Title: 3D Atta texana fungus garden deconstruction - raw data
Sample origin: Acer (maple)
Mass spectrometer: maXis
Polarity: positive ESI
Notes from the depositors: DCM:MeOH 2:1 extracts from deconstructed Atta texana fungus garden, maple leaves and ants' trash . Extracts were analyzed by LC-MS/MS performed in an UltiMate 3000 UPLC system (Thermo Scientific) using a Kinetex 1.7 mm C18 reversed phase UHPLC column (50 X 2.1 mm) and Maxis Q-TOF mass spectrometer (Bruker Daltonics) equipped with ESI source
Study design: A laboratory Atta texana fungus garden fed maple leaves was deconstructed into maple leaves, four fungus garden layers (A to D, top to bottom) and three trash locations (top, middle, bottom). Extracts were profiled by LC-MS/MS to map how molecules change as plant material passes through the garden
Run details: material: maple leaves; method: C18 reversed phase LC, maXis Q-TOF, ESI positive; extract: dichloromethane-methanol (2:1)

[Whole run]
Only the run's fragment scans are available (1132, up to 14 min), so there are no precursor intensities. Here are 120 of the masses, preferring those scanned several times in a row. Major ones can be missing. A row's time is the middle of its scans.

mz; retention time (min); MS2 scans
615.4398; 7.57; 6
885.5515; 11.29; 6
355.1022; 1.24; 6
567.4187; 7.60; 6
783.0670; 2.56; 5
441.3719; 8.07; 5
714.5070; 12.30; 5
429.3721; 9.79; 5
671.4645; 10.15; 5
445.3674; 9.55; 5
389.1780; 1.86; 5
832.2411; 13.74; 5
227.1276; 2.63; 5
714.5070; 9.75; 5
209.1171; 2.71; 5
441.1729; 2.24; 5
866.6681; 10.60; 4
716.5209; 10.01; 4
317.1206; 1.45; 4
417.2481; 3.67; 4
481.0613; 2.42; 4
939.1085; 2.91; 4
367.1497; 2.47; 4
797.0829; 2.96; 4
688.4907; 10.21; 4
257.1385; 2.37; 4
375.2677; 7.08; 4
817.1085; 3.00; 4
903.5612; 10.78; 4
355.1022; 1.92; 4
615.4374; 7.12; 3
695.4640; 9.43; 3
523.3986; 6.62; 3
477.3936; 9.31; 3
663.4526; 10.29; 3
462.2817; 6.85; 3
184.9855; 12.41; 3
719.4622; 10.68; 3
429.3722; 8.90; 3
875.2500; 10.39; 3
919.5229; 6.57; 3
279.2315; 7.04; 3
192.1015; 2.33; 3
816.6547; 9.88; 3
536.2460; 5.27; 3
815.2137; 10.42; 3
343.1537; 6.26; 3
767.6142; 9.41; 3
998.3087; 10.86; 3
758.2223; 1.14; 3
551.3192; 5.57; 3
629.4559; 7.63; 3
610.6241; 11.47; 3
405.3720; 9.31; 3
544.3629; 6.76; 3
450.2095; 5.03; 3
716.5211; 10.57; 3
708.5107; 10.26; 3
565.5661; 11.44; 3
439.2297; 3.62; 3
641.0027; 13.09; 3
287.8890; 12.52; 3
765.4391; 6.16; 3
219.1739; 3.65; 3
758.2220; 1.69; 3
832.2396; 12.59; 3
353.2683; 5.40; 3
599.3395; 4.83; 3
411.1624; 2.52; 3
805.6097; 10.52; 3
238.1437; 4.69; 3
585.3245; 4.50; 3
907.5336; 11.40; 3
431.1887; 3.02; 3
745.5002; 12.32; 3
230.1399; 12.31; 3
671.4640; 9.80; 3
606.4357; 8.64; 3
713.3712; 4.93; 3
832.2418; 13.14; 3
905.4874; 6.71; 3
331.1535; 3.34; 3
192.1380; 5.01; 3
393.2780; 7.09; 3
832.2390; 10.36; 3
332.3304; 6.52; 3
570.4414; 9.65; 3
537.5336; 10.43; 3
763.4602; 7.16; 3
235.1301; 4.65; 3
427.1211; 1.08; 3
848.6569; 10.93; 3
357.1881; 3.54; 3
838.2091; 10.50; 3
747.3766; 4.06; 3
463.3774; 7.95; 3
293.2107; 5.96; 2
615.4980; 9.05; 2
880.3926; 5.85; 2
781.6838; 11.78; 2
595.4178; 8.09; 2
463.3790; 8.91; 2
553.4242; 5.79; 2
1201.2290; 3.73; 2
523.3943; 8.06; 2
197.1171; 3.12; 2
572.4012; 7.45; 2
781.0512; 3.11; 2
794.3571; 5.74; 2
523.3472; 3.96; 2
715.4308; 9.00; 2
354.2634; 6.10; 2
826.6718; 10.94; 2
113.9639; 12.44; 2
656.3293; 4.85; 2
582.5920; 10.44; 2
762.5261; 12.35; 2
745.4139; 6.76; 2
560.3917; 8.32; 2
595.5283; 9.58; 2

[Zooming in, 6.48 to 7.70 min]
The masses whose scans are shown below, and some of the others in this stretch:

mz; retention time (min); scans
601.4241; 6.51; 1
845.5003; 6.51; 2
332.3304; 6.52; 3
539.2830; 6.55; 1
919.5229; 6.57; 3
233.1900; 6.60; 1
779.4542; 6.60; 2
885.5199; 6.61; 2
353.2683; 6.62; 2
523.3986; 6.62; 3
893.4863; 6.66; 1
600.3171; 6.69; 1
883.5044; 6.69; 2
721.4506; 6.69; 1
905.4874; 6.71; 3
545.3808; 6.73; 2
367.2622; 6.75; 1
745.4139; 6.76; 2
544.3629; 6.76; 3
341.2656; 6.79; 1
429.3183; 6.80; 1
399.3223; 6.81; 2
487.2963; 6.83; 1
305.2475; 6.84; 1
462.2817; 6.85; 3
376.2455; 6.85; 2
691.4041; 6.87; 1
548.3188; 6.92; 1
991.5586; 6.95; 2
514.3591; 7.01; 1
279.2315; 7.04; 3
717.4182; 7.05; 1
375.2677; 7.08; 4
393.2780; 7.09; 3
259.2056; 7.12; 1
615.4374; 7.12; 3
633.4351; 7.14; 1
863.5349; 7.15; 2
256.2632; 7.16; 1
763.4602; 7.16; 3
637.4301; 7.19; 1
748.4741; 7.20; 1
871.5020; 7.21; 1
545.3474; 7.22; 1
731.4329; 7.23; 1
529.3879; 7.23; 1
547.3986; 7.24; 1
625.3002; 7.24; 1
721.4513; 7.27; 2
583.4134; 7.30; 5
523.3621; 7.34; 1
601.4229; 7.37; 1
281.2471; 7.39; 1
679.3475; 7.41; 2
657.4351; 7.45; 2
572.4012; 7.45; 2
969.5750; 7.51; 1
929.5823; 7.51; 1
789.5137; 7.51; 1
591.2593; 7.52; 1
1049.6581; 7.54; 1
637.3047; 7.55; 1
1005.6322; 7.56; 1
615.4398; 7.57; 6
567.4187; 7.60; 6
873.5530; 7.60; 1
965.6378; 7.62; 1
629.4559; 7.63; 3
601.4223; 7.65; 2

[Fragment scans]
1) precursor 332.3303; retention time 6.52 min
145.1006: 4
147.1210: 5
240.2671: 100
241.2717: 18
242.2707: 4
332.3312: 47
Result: Composition C23H42N+; not identified further. A better scan would help confirm this.

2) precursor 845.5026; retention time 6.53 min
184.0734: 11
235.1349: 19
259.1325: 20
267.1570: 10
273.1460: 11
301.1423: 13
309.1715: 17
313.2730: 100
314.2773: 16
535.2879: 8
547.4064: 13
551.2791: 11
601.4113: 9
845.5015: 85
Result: Unassigned.

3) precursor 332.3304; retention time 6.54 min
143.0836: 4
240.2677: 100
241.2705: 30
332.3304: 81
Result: Benzyl-dimethyl-tetradecylammonium, CCCCCCCCCCCCCC[N+](C)(C)Cc1ccccc1 or a close isomer (C23H42N, [M]+).
Chance of each structure for C23H42N [M]+:
Benzyl-dimethyl-tetradecylammonium, CCCCCCCCCCCCCC[N+](C)(C)Cc1ccccc1 47%
other 53%

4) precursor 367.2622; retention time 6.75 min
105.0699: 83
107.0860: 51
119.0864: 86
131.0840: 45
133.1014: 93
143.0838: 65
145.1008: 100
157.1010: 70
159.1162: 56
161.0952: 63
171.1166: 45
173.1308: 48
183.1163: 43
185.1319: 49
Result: Composition C25H35O2+; not identified further.

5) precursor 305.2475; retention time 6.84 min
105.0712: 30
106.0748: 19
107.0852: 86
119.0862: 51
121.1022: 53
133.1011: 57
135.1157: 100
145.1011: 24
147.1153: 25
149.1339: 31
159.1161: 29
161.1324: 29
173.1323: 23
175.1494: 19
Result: Assigned product ions: 161.1324 C12H17+, 133.1011 C10H13+, 119.0862 C9H11+, 107.0852 C8H11+. Composition C20H33O2+; not identified further.

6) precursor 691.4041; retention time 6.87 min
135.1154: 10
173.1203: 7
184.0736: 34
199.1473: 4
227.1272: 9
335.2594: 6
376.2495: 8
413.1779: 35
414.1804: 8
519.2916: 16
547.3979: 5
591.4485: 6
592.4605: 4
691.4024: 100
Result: Unknown.

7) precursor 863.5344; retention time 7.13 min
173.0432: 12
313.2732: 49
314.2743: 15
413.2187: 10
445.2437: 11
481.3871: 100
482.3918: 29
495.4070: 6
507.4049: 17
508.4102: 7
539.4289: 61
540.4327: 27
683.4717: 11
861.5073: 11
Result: Neutral losses: C6H12O6 to 683.4717, C12H20O10 to 539.4289.

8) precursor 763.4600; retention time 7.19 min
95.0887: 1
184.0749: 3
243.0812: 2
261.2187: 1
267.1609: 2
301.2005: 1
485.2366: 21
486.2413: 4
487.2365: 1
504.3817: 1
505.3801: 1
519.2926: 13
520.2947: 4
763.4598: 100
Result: Fragments: 301.2005 C16H29O5+, 261.2187 C16H30NaO+, 243.0812 C18H11O+. Tentative composition C40H68NaO12+.

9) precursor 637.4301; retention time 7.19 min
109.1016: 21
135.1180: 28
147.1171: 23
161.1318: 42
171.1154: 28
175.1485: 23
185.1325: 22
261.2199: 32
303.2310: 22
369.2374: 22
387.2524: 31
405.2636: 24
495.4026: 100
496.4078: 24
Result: Tentative composition C36H61O9+.

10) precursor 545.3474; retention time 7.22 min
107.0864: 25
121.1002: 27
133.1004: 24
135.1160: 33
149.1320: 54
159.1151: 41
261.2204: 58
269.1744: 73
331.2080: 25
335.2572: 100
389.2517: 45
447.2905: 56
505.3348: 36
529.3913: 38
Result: Tentative composition C32H49O7+.

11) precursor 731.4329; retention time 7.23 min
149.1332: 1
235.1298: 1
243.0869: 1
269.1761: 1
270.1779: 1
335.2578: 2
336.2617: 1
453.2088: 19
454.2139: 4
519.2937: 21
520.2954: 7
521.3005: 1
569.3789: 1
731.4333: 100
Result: Tentative composition C39H64NaO11+.

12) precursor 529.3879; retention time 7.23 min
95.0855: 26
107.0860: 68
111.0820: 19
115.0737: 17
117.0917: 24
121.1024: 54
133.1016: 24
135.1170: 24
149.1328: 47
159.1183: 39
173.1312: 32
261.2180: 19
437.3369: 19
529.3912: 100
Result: Tentative composition C33H53O5+.

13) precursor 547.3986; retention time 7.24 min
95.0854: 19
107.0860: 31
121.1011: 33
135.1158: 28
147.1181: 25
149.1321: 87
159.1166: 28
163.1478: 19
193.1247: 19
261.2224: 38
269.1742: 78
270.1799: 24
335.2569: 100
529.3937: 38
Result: Peaks explained: 335.2569 C21H35O3+, 269.1742 C15H25O4+, 261.2224 C18H29O+, 149.1321 C11H17+, 121.1011 C9H13+, 107.0860 C8H11+. Tentative composition C33H55O6+.

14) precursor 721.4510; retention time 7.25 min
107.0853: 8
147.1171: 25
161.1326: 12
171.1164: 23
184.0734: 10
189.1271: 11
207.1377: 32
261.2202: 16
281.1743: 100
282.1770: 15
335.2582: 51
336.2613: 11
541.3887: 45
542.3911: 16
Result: Neutral losses: C6H12O6 to 541.3887. Small ions: 171.1164 C13H15+, 161.1326 C12H17+, 147.1171 C11H15+, 107.0853 C8H11+.

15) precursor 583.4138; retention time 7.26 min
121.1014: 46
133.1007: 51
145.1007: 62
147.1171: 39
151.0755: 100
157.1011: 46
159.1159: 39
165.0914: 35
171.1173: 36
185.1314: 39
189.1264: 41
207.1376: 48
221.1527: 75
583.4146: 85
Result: Assigned ions: 221.1527 C14H21O2+, 151.0755 C9H11O2+. Composition C40H55O3+; not identified further. Likely class: Prenol lipids.

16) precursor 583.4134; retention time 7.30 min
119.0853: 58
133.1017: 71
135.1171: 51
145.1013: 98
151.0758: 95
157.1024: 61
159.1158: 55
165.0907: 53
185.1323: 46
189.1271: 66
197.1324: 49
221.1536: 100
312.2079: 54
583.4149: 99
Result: Composition C40H55O3+; not identified further.

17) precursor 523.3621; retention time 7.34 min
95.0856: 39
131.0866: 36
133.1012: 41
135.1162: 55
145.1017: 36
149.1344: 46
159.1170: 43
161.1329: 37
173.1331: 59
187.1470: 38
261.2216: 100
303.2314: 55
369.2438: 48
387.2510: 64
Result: Tentative composition C30H51O7+.

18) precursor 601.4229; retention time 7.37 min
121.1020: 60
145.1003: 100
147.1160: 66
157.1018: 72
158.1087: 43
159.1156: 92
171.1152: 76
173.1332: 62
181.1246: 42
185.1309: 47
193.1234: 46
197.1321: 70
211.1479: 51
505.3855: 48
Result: Composition C40H57O4+; not identified further.

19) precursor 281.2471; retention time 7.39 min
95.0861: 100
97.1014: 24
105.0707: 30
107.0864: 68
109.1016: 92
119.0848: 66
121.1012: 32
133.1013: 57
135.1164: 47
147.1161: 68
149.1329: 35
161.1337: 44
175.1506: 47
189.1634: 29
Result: Fragment formulas: 147.1161 C11H15+, 133.1013 C10H13+, 119.0848 C9H11+, 109.1016 C8H13+, 107.0864 C8H11+, 95.0861 C7H11+. Ion C18H33O2+, likely [M+H]+ of C18H32O2; structure open.

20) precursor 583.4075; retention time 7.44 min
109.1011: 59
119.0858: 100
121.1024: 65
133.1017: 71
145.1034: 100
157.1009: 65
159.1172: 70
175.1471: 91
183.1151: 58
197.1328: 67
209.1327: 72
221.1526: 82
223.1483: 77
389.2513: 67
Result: Small ions: 159.1172 C12H15+, 157.1009 C12H13+, 133.1017 C10H13+, 119.0858 C9H11+, 109.1011 C8H13+.

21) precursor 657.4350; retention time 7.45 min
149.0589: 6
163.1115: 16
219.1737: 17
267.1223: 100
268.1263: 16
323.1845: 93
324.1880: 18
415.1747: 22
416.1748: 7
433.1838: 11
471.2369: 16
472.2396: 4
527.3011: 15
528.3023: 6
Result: Assigned ions: 323.1845 C18H27O5+, 267.1223 C14H19O5+. [M+H]+ of C39H60O8; best candidate, uncertain: CC(C)(C)c1cc(CCC(=O)OCC(CO)(CO)COC(=O)CCc2cc(C(C)(C)C)c(O)c(C(C)(C)C)c2)cc(C(C)(C)C)c1O.
Chance of each structure for C39H60O8 [M+H]+:
CC(C)(C)c1cc(CCC(=O)OCC(CO)(CO)COC(=O)CCc2cc(C(C)(C)C)c(O)c(C(C)(C)C)c2)cc(C(C)(C)C)c1O 65%
CC(C)(C)c1cc(CCC(=O)OCC(C)(COC(=O)CCc2cc(C(C)(C)C)c(O)c(C(C)(C)C)c2)C(O)O)cc(C(C)(C)C)c1O 7%
other 28%

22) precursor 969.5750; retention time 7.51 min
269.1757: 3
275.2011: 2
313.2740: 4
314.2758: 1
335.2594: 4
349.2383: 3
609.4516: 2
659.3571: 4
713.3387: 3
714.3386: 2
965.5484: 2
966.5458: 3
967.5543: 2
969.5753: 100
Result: Not annotated.

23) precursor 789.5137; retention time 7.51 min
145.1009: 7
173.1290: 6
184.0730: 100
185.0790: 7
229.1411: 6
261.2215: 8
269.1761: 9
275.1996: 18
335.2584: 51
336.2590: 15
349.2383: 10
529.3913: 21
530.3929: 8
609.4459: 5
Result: Small ions: 145.1009 C11H13+.

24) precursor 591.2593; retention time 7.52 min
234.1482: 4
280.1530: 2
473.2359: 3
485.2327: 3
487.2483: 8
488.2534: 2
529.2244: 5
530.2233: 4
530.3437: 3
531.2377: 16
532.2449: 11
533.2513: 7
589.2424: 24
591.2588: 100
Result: Neutral losses: C2H4O2 to 531.2377. Tentative composition C35H35N4O5+. This ion alone may not settle the call.

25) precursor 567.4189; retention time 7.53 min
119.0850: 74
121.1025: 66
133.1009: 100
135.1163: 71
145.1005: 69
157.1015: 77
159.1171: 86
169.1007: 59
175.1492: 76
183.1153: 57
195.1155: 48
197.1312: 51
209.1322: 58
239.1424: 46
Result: Fragments: 159.1171 C12H15+, 157.1015 C12H13+, 133.1009 C10H13+. Composition C40H55O2+; not identified further.

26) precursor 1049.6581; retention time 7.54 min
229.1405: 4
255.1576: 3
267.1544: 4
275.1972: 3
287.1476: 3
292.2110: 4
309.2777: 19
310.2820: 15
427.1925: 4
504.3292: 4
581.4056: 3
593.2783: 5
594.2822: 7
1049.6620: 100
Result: Unknown.

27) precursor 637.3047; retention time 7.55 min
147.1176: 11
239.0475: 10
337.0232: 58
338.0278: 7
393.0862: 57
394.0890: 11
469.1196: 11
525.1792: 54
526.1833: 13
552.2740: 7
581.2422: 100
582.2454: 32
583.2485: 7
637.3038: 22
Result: Neutral losses: C4H8 to 581.2422. Fragments: 581.2422 C29H43O8P2+, 393.0862 C15H23O8P2+, 337.0232 C11H15O8P2+. Tentative composition C33H51O8P2+.
Chance of each structure for C33H50O8P2 [M+H]+:
CC(C)(C)c1ccc(OP2(=O)OCC3(CO2)COP(=O)(Oc2ccc(C(C)(C)C)cc2C(C)(C)C)OC3)c(C(C)(C)C)c1 47%
other 53%

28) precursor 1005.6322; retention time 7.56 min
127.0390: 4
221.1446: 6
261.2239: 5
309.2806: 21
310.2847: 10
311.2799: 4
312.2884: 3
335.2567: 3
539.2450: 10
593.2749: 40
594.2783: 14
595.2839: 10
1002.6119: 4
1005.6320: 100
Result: Small ions: 127.0390 C6H7O3+.

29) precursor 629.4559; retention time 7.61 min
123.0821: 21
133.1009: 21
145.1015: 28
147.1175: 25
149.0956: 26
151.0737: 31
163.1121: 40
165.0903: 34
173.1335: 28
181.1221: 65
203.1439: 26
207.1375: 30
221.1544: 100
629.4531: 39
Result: Composition C42H61O4+; not identified further.

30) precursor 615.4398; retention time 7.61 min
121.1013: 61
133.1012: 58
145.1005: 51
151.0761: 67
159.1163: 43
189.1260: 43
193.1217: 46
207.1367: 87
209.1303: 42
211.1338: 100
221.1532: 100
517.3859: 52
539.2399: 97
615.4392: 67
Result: Assigned ions: 221.1532 C14H21O2+, 211.1338 C12H19O3+. Composition C41H59O4+; not identified further.

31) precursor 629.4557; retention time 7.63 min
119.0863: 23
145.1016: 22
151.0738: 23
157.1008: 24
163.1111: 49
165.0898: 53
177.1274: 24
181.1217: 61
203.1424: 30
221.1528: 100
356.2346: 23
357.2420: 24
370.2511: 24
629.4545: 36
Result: Fragment formulas: 357.2420 C23H33O3+, 221.1528 C14H21O2+, 203.1424 C14H19O+, 181.1217 C11H17O2+, 163.1111 C11H15O+, 157.1008 C12H13+. Composition C42H61O4+; not identified further. Likely class: Prenol lipids.

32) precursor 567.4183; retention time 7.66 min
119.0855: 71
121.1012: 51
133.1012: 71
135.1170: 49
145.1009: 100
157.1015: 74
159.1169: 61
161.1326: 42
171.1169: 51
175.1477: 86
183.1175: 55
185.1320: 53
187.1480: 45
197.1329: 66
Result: Composition C40H55O2+; not identified further.

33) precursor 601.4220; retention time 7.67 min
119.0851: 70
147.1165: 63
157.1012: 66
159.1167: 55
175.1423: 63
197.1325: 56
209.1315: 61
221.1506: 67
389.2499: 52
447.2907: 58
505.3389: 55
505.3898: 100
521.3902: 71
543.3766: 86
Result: Small ions: 159.1167 C12H15+, 157.1012 C12H13+, 147.1165 C11H15+, 119.0851 C9H11+.

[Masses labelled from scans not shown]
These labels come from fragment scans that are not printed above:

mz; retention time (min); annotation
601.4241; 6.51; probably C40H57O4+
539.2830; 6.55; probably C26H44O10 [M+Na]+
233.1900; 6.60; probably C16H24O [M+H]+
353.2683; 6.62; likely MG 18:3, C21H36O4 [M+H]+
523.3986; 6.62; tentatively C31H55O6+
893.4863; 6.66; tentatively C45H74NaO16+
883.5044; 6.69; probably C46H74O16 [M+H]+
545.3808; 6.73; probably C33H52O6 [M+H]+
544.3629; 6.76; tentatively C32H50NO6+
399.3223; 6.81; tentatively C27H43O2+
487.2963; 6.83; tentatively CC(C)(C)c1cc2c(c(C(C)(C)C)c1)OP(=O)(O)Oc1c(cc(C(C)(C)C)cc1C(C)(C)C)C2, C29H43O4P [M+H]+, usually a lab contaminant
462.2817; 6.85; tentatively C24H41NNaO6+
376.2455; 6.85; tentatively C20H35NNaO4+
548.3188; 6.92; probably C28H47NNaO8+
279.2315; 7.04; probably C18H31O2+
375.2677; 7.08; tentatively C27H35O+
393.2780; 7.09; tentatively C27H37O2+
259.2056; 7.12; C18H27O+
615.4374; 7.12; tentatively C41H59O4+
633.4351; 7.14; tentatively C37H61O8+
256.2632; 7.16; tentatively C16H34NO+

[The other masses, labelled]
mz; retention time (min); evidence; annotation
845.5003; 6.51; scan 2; not assigned
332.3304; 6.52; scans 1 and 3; Benzyl-dimethyl-tetradecylammonium or an isomer, C23H42N [M]+, usually a lab contaminant
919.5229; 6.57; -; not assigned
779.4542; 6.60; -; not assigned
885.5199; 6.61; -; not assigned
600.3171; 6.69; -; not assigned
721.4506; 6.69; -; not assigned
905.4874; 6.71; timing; probably [M+Na]+ of the molecule that gives 883.5044 (C46H74O16)
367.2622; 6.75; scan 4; C25H35O2+
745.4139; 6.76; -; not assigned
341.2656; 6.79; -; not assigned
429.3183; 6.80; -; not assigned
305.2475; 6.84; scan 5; probably C20H33O2+
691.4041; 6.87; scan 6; not assigned
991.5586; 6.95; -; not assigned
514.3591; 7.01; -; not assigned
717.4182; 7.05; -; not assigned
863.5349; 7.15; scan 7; not assigned
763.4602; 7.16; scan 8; tentatively C40H68NaO12+
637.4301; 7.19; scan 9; tentatively C36H61O9+
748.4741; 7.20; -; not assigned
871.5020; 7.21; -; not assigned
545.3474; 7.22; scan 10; tentatively C32H49O7+
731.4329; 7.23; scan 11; tentatively C39H64NaO11+
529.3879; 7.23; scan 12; tentatively C33H53O5+
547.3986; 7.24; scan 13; tentatively C33H55O6+
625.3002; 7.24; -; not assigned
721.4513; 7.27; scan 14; not assigned
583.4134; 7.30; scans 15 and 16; C40H55O3+
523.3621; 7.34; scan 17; tentatively C30H51O7+
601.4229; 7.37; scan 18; C40H57O4+
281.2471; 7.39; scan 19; probably C18H32O2 [M+H]+
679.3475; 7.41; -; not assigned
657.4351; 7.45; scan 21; tentatively CC(C)(C)c1cc(CCC(=O)OCC(CO)(CO)COC(=O)CCc2cc(C(C)(C)C)c(O)c(C(C)(C)C)c2)cc(C(C)(C)C)c1O, C39H60O8 [M+H]+, usually a lab contaminant
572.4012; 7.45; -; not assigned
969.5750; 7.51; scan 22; not assigned
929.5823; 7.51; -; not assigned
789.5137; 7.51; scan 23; not assigned
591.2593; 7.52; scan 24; tentatively C35H35N4O5+
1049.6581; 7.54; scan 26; not assigned
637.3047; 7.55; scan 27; tentatively C33H51O8P2+
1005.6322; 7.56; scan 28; not assigned
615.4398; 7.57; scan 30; C41H59O4+
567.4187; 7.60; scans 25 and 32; C40H55O2+
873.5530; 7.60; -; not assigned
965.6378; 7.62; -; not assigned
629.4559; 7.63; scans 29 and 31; C42H61O4+
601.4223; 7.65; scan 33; not assigned

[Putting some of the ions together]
- At 6.69 min, 2 masses probably come from one molecule, C46H74O16: 883.5044 [M+H]+ and 905.4874 [M+Na]+.